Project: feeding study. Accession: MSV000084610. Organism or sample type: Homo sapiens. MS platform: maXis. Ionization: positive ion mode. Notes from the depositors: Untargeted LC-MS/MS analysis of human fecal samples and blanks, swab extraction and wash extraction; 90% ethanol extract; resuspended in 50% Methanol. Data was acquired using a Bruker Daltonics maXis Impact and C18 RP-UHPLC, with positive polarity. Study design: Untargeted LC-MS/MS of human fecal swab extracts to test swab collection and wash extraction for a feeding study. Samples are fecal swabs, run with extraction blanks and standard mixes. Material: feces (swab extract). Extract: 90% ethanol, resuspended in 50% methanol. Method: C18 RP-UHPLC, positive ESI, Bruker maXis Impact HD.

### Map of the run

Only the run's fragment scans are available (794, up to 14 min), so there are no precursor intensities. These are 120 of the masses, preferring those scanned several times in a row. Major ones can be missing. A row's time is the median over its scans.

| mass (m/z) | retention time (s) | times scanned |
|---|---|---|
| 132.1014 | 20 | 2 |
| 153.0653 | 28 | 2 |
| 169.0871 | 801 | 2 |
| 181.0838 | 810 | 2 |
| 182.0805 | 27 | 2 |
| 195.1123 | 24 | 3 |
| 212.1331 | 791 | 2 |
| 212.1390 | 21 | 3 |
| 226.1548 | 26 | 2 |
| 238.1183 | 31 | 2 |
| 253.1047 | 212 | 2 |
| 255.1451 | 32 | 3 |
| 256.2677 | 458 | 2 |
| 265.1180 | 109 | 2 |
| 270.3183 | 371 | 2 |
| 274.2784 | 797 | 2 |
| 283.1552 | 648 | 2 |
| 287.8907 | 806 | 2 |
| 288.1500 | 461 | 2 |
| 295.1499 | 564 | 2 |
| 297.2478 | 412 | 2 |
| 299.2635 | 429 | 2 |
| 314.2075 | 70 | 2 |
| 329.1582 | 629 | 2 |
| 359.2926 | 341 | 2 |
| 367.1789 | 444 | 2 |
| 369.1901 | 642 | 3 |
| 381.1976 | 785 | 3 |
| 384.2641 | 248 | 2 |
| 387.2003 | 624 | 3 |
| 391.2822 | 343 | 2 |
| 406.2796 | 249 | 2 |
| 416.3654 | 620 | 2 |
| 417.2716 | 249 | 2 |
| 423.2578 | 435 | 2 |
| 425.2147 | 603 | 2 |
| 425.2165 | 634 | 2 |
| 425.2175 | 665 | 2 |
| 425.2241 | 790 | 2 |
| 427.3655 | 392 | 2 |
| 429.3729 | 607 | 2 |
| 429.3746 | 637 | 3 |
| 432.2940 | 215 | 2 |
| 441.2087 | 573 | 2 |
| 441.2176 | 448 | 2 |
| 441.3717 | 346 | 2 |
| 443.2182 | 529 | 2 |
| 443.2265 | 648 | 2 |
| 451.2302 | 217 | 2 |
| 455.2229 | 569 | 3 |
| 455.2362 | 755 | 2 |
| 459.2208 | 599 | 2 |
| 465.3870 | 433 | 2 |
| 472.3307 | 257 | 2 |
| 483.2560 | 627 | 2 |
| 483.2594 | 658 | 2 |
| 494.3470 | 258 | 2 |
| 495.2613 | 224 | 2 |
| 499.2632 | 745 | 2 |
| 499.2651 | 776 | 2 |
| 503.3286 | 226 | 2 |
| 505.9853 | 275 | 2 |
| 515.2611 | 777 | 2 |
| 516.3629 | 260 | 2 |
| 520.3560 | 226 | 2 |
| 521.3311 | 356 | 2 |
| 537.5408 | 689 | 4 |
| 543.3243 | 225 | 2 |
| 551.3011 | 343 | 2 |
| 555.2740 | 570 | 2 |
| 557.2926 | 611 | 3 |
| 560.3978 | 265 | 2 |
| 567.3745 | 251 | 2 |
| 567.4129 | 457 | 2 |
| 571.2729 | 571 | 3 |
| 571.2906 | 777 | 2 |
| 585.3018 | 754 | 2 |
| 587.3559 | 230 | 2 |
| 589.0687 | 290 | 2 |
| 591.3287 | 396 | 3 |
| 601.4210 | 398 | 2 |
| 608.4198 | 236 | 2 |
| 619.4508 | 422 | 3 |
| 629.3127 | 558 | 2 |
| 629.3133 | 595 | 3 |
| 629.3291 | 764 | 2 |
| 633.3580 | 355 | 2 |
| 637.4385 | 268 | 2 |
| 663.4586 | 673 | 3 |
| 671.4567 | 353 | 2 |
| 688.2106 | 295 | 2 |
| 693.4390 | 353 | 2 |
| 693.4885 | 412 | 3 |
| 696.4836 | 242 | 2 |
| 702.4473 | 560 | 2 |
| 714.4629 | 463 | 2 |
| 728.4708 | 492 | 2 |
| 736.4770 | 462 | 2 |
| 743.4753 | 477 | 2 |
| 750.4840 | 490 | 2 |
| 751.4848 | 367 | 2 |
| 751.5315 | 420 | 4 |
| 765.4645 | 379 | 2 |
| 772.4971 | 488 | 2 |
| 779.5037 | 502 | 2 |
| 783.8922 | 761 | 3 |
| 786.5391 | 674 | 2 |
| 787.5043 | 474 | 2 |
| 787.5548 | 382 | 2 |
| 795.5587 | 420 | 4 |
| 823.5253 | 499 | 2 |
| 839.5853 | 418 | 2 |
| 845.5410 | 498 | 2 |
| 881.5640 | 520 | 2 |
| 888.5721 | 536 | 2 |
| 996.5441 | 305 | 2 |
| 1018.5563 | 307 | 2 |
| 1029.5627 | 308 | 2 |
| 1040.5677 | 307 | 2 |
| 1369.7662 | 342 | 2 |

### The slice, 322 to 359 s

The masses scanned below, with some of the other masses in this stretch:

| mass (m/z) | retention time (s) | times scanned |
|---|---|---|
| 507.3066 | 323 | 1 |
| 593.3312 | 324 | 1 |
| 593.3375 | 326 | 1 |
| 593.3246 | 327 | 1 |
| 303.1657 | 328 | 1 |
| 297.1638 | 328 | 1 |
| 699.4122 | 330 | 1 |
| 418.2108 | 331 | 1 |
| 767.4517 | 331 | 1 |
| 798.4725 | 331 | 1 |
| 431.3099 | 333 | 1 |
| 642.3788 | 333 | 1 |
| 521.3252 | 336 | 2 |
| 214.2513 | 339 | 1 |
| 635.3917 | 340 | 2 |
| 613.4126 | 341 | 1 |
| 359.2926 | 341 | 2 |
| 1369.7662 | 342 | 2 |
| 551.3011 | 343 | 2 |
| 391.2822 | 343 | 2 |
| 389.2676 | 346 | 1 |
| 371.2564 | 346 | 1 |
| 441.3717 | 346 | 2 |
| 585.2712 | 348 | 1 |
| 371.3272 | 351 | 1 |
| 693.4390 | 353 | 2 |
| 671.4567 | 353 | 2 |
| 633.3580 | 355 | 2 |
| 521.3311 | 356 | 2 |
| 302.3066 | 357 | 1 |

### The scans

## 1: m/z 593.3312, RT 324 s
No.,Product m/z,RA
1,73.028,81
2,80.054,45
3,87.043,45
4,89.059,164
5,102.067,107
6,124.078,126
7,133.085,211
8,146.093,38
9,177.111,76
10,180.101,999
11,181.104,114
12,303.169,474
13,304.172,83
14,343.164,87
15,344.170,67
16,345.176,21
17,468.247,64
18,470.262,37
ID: [M+H]+ of C33H44N4O6; best candidate, uncertain: Urobilinogen, CCC1=C(C)C(Cc2[nH]c(Cc3[nH]c(CC4NC(=O)C(C)=C4CC)c(C)c3CCC(=O)O)c(CCC(=O)O)c2C)NC1=O.
Assigned peaks:
343.164: C19H23N2O4+
303.169: C17H23N2O3+
180.101: C10H14NO2+
102.067: C3H8N3O+
87.043: C4H7O2+
73.028: C3H5O2+
Candidates for C33H44N4O6 [M+H]+, with the chance of each:
Urobilinogen, CCC1=C(C)C(Cc2[nH]c(Cc3[nH]c(CC4NC(=O)C(C)=C4CC)c(C)c3CCC(=O)O)c(CCC(=O)O)c2C)NC1=O: 59%
CCC1=C(C)C(Cc2[nH]c(Cc3[nH]c(CC4NC(=O)C(CC)=C4C)c(C)c3CCC(=O)O)c(CCC(=O)O)c2C)NC1=O: 8%
not listed: 33%

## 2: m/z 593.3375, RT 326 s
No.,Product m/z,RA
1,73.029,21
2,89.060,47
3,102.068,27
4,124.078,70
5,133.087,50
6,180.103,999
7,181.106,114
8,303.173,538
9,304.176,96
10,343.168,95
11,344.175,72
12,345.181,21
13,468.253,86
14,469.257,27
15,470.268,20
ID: Ion formula C33H45N4O6+; adduct and structure open.

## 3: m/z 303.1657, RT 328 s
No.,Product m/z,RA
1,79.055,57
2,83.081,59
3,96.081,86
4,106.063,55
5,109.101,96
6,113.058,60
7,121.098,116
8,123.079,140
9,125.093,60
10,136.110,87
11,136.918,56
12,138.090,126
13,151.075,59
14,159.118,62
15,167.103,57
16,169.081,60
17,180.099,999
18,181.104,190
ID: Low-mass fragments fit 109.101 C8H13+, 96.081 C6H10N+, 79.055 C6H7+. Candidate ion formulas, none certain: C12H23N4O5+, score 0.17.

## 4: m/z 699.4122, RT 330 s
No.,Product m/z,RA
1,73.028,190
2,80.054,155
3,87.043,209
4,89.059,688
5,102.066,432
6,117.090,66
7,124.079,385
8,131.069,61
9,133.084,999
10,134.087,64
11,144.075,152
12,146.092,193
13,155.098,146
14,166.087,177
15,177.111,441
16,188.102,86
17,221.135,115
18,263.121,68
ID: Low-mass fragments fit 89.059 C4H9O2+, 87.043 C4H7O2+, 73.028 C3H5O2+.

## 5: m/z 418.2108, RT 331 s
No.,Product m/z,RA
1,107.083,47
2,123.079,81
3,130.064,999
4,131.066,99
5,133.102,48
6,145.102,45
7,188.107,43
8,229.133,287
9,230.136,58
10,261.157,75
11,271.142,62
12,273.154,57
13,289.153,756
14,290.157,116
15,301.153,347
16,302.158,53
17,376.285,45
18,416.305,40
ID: Ion C25H28N3O3+, likely [M+H]+ of C25H27N3O3; structure open.
Assigned peaks:
301.153: C17H21N2O3+ (loss of C8H7N)
289.153: C16H21N2O3+ (loss of C9H7N)
271.142: C16H19N2O2+ (loss of C9H9NO)
261.157: C15H21N2O2+ (loss of C10H7NO)
229.133: C14H17N2O+ (loss of C11H11NO2)
188.107: C12H14NO+
133.102: C10H13+
130.064: C9H8N+

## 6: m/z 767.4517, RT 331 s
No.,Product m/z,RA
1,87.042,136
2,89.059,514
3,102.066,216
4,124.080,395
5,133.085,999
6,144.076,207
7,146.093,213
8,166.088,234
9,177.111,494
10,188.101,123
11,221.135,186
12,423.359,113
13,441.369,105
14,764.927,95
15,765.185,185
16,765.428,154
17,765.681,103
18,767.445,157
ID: Low-mass fragments fit 89.059 C4H9O2+, 87.042 C4H7O2+.

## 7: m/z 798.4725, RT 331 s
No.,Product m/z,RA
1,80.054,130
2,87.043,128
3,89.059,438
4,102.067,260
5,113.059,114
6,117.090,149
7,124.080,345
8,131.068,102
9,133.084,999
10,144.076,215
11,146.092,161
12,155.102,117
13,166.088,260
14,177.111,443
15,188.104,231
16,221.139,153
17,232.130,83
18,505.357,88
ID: Low-mass fragments fit 89.059 C4H9O2+, 87.043 C4H7O2+.

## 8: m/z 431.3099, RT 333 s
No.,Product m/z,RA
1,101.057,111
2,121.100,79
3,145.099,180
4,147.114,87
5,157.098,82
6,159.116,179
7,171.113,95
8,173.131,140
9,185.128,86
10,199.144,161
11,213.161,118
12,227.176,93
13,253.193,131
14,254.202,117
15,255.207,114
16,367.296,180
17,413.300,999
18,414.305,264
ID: Likely CC(CCCC(CO)C(=O)O)C1CCC2C3C(O)CC4CC(O)CCC4(C)C3CC(O)C12C or a close isomer (C27H46O6, [M+H-2H2O]+).
Assigned peaks:
413.300: C27H41O3+ (loss of H2O)
367.296: C26H39O+ (loss of CH2O2 + H2O)
253.193: C19H25+ (loss of C8H18O4)
213.161: C16H21+
173.131: C13H17+
159.116: C12H15+
145.099: C11H13+
121.100: C9H13+
Candidates for C27H46O6 [M+H-2H2O]+, with the chance of each:
CC(CCCC(CO)C(=O)O)C1CCC2C3C(O)CC4CC(O)CCC4(C)C3CC(O)C12C: 31%
CC(CCC(O)C(C)C(=O)O)C1CCC2C3C(O)CC4CC(O)CCC4(C)C3CC(O)C12C: 7%
CC(CC(O)CC(C)C1CCC2C3C(O)CC4CC(O)CCC4(C)C3CC(O)C12C)C(=O)O: 4%
not listed: 58%

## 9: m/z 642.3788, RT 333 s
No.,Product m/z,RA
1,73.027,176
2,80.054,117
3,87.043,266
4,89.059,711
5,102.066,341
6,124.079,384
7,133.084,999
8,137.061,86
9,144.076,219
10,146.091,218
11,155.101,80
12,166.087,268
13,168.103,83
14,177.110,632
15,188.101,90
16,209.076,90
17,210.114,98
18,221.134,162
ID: Low-mass fragments fit 89.059 C4H9O2+, 87.043 C4H7O2+, 73.027 C3H5O2+.

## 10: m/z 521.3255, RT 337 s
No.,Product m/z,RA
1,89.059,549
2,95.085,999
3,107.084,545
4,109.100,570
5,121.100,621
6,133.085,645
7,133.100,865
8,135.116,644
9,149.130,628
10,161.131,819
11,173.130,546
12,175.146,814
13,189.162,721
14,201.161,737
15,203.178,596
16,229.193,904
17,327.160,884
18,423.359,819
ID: Low-mass fragments fit 89.059 C4H9O2+.

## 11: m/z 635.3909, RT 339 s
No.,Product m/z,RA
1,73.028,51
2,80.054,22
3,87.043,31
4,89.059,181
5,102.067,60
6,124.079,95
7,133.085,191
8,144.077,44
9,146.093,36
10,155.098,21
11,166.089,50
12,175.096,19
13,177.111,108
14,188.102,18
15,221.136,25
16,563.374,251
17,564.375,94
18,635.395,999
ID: Low-mass fragments fit 89.059 C4H9O2+, 87.043 C4H7O2+, 73.028 C3H5O2+.

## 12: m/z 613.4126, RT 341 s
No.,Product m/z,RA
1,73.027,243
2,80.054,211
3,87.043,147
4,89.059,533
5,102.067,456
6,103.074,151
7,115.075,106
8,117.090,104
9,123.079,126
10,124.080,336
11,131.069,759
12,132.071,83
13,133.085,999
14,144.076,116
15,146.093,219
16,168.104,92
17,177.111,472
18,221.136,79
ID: Low-mass fragments fit 89.059 C4H9O2+, 87.043 C4H7O2+, 73.027 C3H5O2+.

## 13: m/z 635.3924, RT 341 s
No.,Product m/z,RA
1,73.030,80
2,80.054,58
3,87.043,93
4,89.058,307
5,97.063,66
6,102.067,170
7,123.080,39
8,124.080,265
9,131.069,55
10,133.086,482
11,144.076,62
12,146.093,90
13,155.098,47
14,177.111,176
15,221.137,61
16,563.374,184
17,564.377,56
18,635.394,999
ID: Low-mass fragments fit 89.058 C4H9O2+, 87.043 C4H7O2+, 73.030 C3H5O2+.

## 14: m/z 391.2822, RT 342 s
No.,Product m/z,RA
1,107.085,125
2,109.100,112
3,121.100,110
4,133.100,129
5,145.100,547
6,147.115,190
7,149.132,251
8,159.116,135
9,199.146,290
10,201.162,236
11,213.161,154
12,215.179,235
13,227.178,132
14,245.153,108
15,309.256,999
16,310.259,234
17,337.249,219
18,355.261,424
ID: Level 2: 12-Ketolithocholic acid | C24H38O4 | [M+H]+ | CC(CCC(=O)O)C1CCC2C3CCC4CC(O)CCC4(C)C3CC(=O)C12C.
Assigned peaks:
355.261: C24H35O2+ (loss of 2 H2O)
337.249: C24H33O+ (loss of 3 H2O)
309.256: C23H33+
245.153: C16H21O2+ (loss of C8H18O2)
227.178: C17H23+ (loss of C7H16O4)
215.179: C16H23+ (loss of C8H16O4)
213.161: C16H21+ (loss of C8H18O4)
201.162: C15H21+ (loss of C9H18O4)
199.146: C15H19+ (loss of C9H20O4)
159.116: C12H15+
149.132: C11H17+
147.115: C11H15+
145.100: C11H13+
133.100: C10H13+
121.100: C9H13+
109.100: C8H13+
107.085: C8H11+

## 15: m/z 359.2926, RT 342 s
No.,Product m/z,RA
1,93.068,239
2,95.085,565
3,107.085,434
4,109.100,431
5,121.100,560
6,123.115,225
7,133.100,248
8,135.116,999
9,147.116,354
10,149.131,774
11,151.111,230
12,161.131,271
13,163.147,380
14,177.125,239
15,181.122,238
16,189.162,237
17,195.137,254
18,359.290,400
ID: Ion formula C24H39O2+; adduct and structure open.
Assigned peaks:
359.290: precursor
195.137: C12H19O2+ (loss of C12H20)
189.162: C14H21+ (loss of C10H18O2)
181.122: C11H17O2+ (loss of C13H22)
177.125: C12H17O+ (loss of C12H22O)
163.147: C12H19+ (loss of C12H20O2)
161.131: C12H17+ (loss of C12H22O2)
151.111: C10H15O+
149.131: C11H17+
147.116: C11H15+
135.116: C10H15+
133.100: C10H13+
123.115: C9H15+
121.100: C9H13+
109.100: C8H13+
107.085: C8H11+
95.085: C7H11+
93.068: C7H9+

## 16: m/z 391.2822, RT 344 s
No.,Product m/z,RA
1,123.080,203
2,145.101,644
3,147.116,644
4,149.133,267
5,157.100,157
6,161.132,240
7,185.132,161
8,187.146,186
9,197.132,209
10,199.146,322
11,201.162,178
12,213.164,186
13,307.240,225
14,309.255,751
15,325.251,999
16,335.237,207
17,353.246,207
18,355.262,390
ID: [M+H]+ of C24H38O4; best candidate, uncertain: 12-Ketolithocholic acid, CC(CCC(=O)O)C1CCC2C3CCC4CC(O)CCC4(C)C3CC(=O)C12C.
Assigned peaks:
355.262: C24H35O2+ (loss of 2 H2O)
325.251: C23H33O+
309.255: C23H33+
307.240: C23H31+
213.164: C16H21+ (loss of C8H18O4)
201.162: C15H21+ (loss of C9H18O4)
199.146: C15H19+ (loss of C9H20O4)
197.132: C15H17+
187.146: C14H19+
185.132: C14H17+
161.132: C12H17+
157.100: C12H13+
149.133: C11H17+
147.116: C11H15+
145.101: C11H13+
Candidates for C24H38O4 [M+H]+, with the chance of each:
12-Ketolithocholic acid, CC(CCC(=O)O)C1CCC2C3CCC4CC(O)CCC4(C)C3CC(=O)C12C: 51%
7beta-Hydroxy-12-oxo-5beta-cholan-24-oic Acid, CC(CCC(=O)O)C1CCC2C3C(O)CC4CCCCC4(C)C3CC(=O)C12C: 4%
not listed: 45%

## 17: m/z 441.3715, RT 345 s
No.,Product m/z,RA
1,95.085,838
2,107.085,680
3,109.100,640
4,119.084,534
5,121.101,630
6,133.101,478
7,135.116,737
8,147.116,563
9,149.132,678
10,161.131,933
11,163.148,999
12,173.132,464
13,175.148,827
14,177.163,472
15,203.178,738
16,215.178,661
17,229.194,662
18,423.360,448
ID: Putatively Soyaspongenol C (C30H48O2, [M+H]+): CC1(CO)C(O)CCC2(C)C1CCC1(C)C2CC=C2C3CC(C)(C)C=CC3(C)CCC21C.
Assigned peaks:
423.360: C30H47O+ (loss of H2O)
229.194: C17H25+
215.178: C16H23+
203.178: C15H23+
177.163: C13H21+
175.148: C13H19+
173.132: C13H17+
163.148: C12H19+
161.131: C12H17+
149.132: C11H17+
147.116: C11H15+
135.116: C10H15+
133.101: C10H13+
121.101: C9H13+
119.084: C9H11+
109.100: C8H13+
107.085: C8H11+
95.085: C7H11+

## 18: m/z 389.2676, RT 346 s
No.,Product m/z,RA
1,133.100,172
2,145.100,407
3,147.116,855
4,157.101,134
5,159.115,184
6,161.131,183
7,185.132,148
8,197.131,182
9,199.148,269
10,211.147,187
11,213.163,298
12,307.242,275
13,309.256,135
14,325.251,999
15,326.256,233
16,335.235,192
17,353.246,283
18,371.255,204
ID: Ion formula C24H37O4+; adduct and structure open. Likely class: Steroids and steroid derivatives. A better scan would help confirm this.
Assigned peaks:
371.255: C24H35O3+ (loss of H2O)
353.246: C24H33O2+ (loss of 2 H2O)
335.235: C24H31O+ (loss of 3 H2O)
325.251: C23H33O+ (loss of CH2O2 + H2O)
309.256: C23H33+ (loss of CH4O4)
307.242: C23H31+
213.163: C16H21+ (loss of C8H16O4)
211.147: C16H19+ (loss of C8H18O4)
199.148: C15H19+ (loss of C9H18O4)
197.131: C15H17+ (loss of C9H20O4)
185.132: C14H17+
161.131: C12H17+
159.115: C12H15+
157.101: C12H13+
147.116: C11H15+
145.100: C11H13+
133.100: C10H13+

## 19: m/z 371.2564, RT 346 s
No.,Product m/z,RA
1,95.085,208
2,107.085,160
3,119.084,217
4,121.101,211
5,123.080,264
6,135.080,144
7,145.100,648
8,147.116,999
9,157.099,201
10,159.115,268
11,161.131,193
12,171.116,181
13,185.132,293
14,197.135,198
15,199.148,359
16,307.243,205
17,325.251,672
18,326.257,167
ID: Ion formula C24H35O3+; adduct and structure open.
Assigned peaks:
325.251: C23H33O+ (loss of CH2O2)
307.243: C23H31+ (loss of CH2O2 + H2O)
199.148: C15H19+ (loss of C9H16O3)
185.132: C14H17+ (loss of C10H18O3)
171.116: C13H15+
161.131: C12H17+
159.115: C12H15+
157.099: C12H13+
147.116: C11H15+
145.100: C11H13+
135.080: C9H11O+
121.101: C9H13+
119.084: C9H11+
107.085: C8H11+
95.085: C7H11+

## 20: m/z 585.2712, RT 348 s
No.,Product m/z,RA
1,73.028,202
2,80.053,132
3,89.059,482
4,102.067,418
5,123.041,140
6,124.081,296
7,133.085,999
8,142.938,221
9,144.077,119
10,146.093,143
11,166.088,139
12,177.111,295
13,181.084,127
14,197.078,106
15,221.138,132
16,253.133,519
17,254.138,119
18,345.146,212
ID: Low-mass fragments fit 89.059 C4H9O2+, 73.028 C3H5O2+.

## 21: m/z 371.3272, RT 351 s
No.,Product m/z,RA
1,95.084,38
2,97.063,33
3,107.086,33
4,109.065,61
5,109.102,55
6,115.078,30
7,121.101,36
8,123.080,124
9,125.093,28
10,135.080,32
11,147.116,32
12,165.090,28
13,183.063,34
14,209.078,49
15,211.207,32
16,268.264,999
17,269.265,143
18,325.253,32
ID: Ion formula C21H43N2O3+; adduct and structure open.
Assigned peaks:
268.264: C17H34NO+ (loss of C4H9NO2)
109.102: C8H13+
109.065: C7H9O+

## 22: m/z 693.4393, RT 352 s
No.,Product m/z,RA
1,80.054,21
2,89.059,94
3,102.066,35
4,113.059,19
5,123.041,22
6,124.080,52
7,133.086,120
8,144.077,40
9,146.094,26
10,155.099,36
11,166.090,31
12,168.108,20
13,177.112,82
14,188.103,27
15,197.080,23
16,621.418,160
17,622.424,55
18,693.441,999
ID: Low-mass fragments fit 89.059 C4H9O2+.

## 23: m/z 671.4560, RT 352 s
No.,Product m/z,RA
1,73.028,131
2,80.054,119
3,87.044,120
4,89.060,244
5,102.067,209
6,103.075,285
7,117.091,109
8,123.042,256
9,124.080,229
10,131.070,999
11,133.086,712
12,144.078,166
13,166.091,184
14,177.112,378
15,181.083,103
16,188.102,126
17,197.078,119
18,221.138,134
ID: Low-mass fragments fit 89.060 C4H9O2+, 87.044 C4H7O2+, 73.028 C3H5O2+.

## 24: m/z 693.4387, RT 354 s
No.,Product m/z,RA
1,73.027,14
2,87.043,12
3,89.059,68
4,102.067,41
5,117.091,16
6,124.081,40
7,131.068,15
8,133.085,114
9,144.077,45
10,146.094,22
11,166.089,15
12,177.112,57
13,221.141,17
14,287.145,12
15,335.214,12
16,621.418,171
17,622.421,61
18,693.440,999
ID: Low-mass fragments fit 89.059 C4H9O2+, 87.043 C4H7O2+, 73.027 C3H5O2+.

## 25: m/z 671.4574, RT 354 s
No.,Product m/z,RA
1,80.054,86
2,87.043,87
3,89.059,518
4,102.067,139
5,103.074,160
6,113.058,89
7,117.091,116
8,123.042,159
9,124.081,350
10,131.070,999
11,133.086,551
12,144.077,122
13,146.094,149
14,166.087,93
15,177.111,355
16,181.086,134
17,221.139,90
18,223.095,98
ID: Low-mass fragments fit 89.059 C4H9O2+, 87.043 C4H7O2+.

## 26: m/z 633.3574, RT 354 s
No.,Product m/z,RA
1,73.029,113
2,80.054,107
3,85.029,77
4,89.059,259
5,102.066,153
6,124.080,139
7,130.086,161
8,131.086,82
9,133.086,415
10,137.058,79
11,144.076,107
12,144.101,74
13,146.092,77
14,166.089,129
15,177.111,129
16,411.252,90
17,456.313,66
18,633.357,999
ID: Low-mass fragments fit 131.086 C10H11+, 89.059 C4H9O2+, 85.029 C4H5O2+, 73.029 C3H5O2+.

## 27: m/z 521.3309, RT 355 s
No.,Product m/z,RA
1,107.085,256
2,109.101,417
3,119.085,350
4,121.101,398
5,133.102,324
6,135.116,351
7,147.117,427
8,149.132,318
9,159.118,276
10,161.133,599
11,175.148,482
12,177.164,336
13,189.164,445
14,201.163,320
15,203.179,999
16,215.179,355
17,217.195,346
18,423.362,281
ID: Candidate ion formulas, none certain: C26H49O10+, score 0.51; C33H45O5+, score 0.29; C30H49O5S+, score 0.15. If right, neutral C26H48O10, [M+H]+. If C26H49O10+: fragment formulas: 217.195 C16H25+, 215.179 C16H23+, 203.179 C15H23+, 201.163 C15H21+, 189.164 C14H21+, 177.164 C13H21+, 175.148 C13H19+, 161.133 C12H17+, 159.118 C12H15+, 149.132 C11H17+, 147.117 C11H15+, 135.116 C10H15+, 133.102 C10H13+, 121.101 C9H13+, 119.085 C9H11+, 109.101 C8H13+, 107.085 C8H11+.

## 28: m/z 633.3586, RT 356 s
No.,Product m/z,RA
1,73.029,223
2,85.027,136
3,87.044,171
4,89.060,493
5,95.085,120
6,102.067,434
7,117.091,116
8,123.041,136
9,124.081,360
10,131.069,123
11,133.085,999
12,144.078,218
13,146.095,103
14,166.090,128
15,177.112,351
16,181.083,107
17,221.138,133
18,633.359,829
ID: Low-mass fragments fit 89.060 C4H9O2+, 87.044 C4H7O2+, 73.029 C3H5O2+.

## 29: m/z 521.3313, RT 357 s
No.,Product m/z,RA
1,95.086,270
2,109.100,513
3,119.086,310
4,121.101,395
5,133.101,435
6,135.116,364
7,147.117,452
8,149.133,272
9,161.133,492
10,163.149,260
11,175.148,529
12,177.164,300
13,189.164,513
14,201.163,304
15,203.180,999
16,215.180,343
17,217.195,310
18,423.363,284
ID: Candidate ion formulas, none certain: C26H49O10+, score 0.58; C33H45O5+, score 0.26; C30H49O5S+, score 0.10. If right, neutral C26H48O10, [M+H]+. If C26H49O10+: assigned ions: 217.195 C16H25+, 215.180 C16H23+, 203.180 C15H23+, 201.163 C15H21+, 189.164 C14H21+, 177.164 C13H21+, 175.148 C13H19+, 163.149 C12H19+, 161.133 C12H17+, 149.133 C11H17+, 147.117 C11H15+, 135.116 C10H15+, 133.101 C10H13+, 121.101 C9H13+, 119.086 C9H11+, 109.100 C8H13+, 95.086 C7H11+.

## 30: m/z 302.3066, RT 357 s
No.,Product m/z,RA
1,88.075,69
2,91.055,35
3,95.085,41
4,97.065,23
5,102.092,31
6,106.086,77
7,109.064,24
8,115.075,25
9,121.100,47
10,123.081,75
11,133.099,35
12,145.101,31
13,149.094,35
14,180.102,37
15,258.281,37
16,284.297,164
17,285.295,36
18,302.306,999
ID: Best ion formula, uncertain: C18H40NO2+.

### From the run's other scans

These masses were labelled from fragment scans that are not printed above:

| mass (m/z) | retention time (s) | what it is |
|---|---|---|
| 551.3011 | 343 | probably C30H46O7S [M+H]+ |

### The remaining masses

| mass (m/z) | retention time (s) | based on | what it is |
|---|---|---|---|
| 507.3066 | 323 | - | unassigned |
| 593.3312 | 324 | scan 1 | tentatively Urobilinogen, C33H44N4O6 [M+H]+ |
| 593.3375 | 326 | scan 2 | probably C33H45N4O6+ |
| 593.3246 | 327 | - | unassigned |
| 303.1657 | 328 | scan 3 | unassigned |
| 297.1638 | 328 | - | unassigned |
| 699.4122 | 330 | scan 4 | unassigned |
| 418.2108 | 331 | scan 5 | probably C25H27N3O3 [M+H]+ |
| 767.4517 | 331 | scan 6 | unassigned |
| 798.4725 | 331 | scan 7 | unassigned |
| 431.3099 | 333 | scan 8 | likely CC(CCCC(CO)C(=O)O)C1CCC2C3C(O)CC4CC(O)CCC4(C)C3CC(O)C12C or an isomer, C27H46O6 [M+H-2H2O]+ |
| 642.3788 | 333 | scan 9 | unassigned |
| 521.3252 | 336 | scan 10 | unassigned |
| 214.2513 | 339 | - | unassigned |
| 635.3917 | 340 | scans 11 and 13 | unassigned |
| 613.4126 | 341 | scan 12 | unassigned |
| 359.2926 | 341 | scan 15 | C24H39O2+ |
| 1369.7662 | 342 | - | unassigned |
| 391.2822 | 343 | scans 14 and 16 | putatively 12-Ketolithocholic acid, C24H38O4 [M+H]+ |
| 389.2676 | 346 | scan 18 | probably C24H37O4+ |
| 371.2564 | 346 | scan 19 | C24H35O3+ |
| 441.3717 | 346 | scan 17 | putatively Soyaspongenol C, C30H48O2 [M+H]+ |
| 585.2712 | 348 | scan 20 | unassigned |
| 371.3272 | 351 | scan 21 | C21H43N2O3+ |
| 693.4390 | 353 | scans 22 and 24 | unassigned |
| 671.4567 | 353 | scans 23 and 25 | unassigned |
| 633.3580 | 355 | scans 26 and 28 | unassigned |
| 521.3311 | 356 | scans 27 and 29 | unassigned |
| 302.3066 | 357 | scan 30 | tentatively C18H40NO2+ |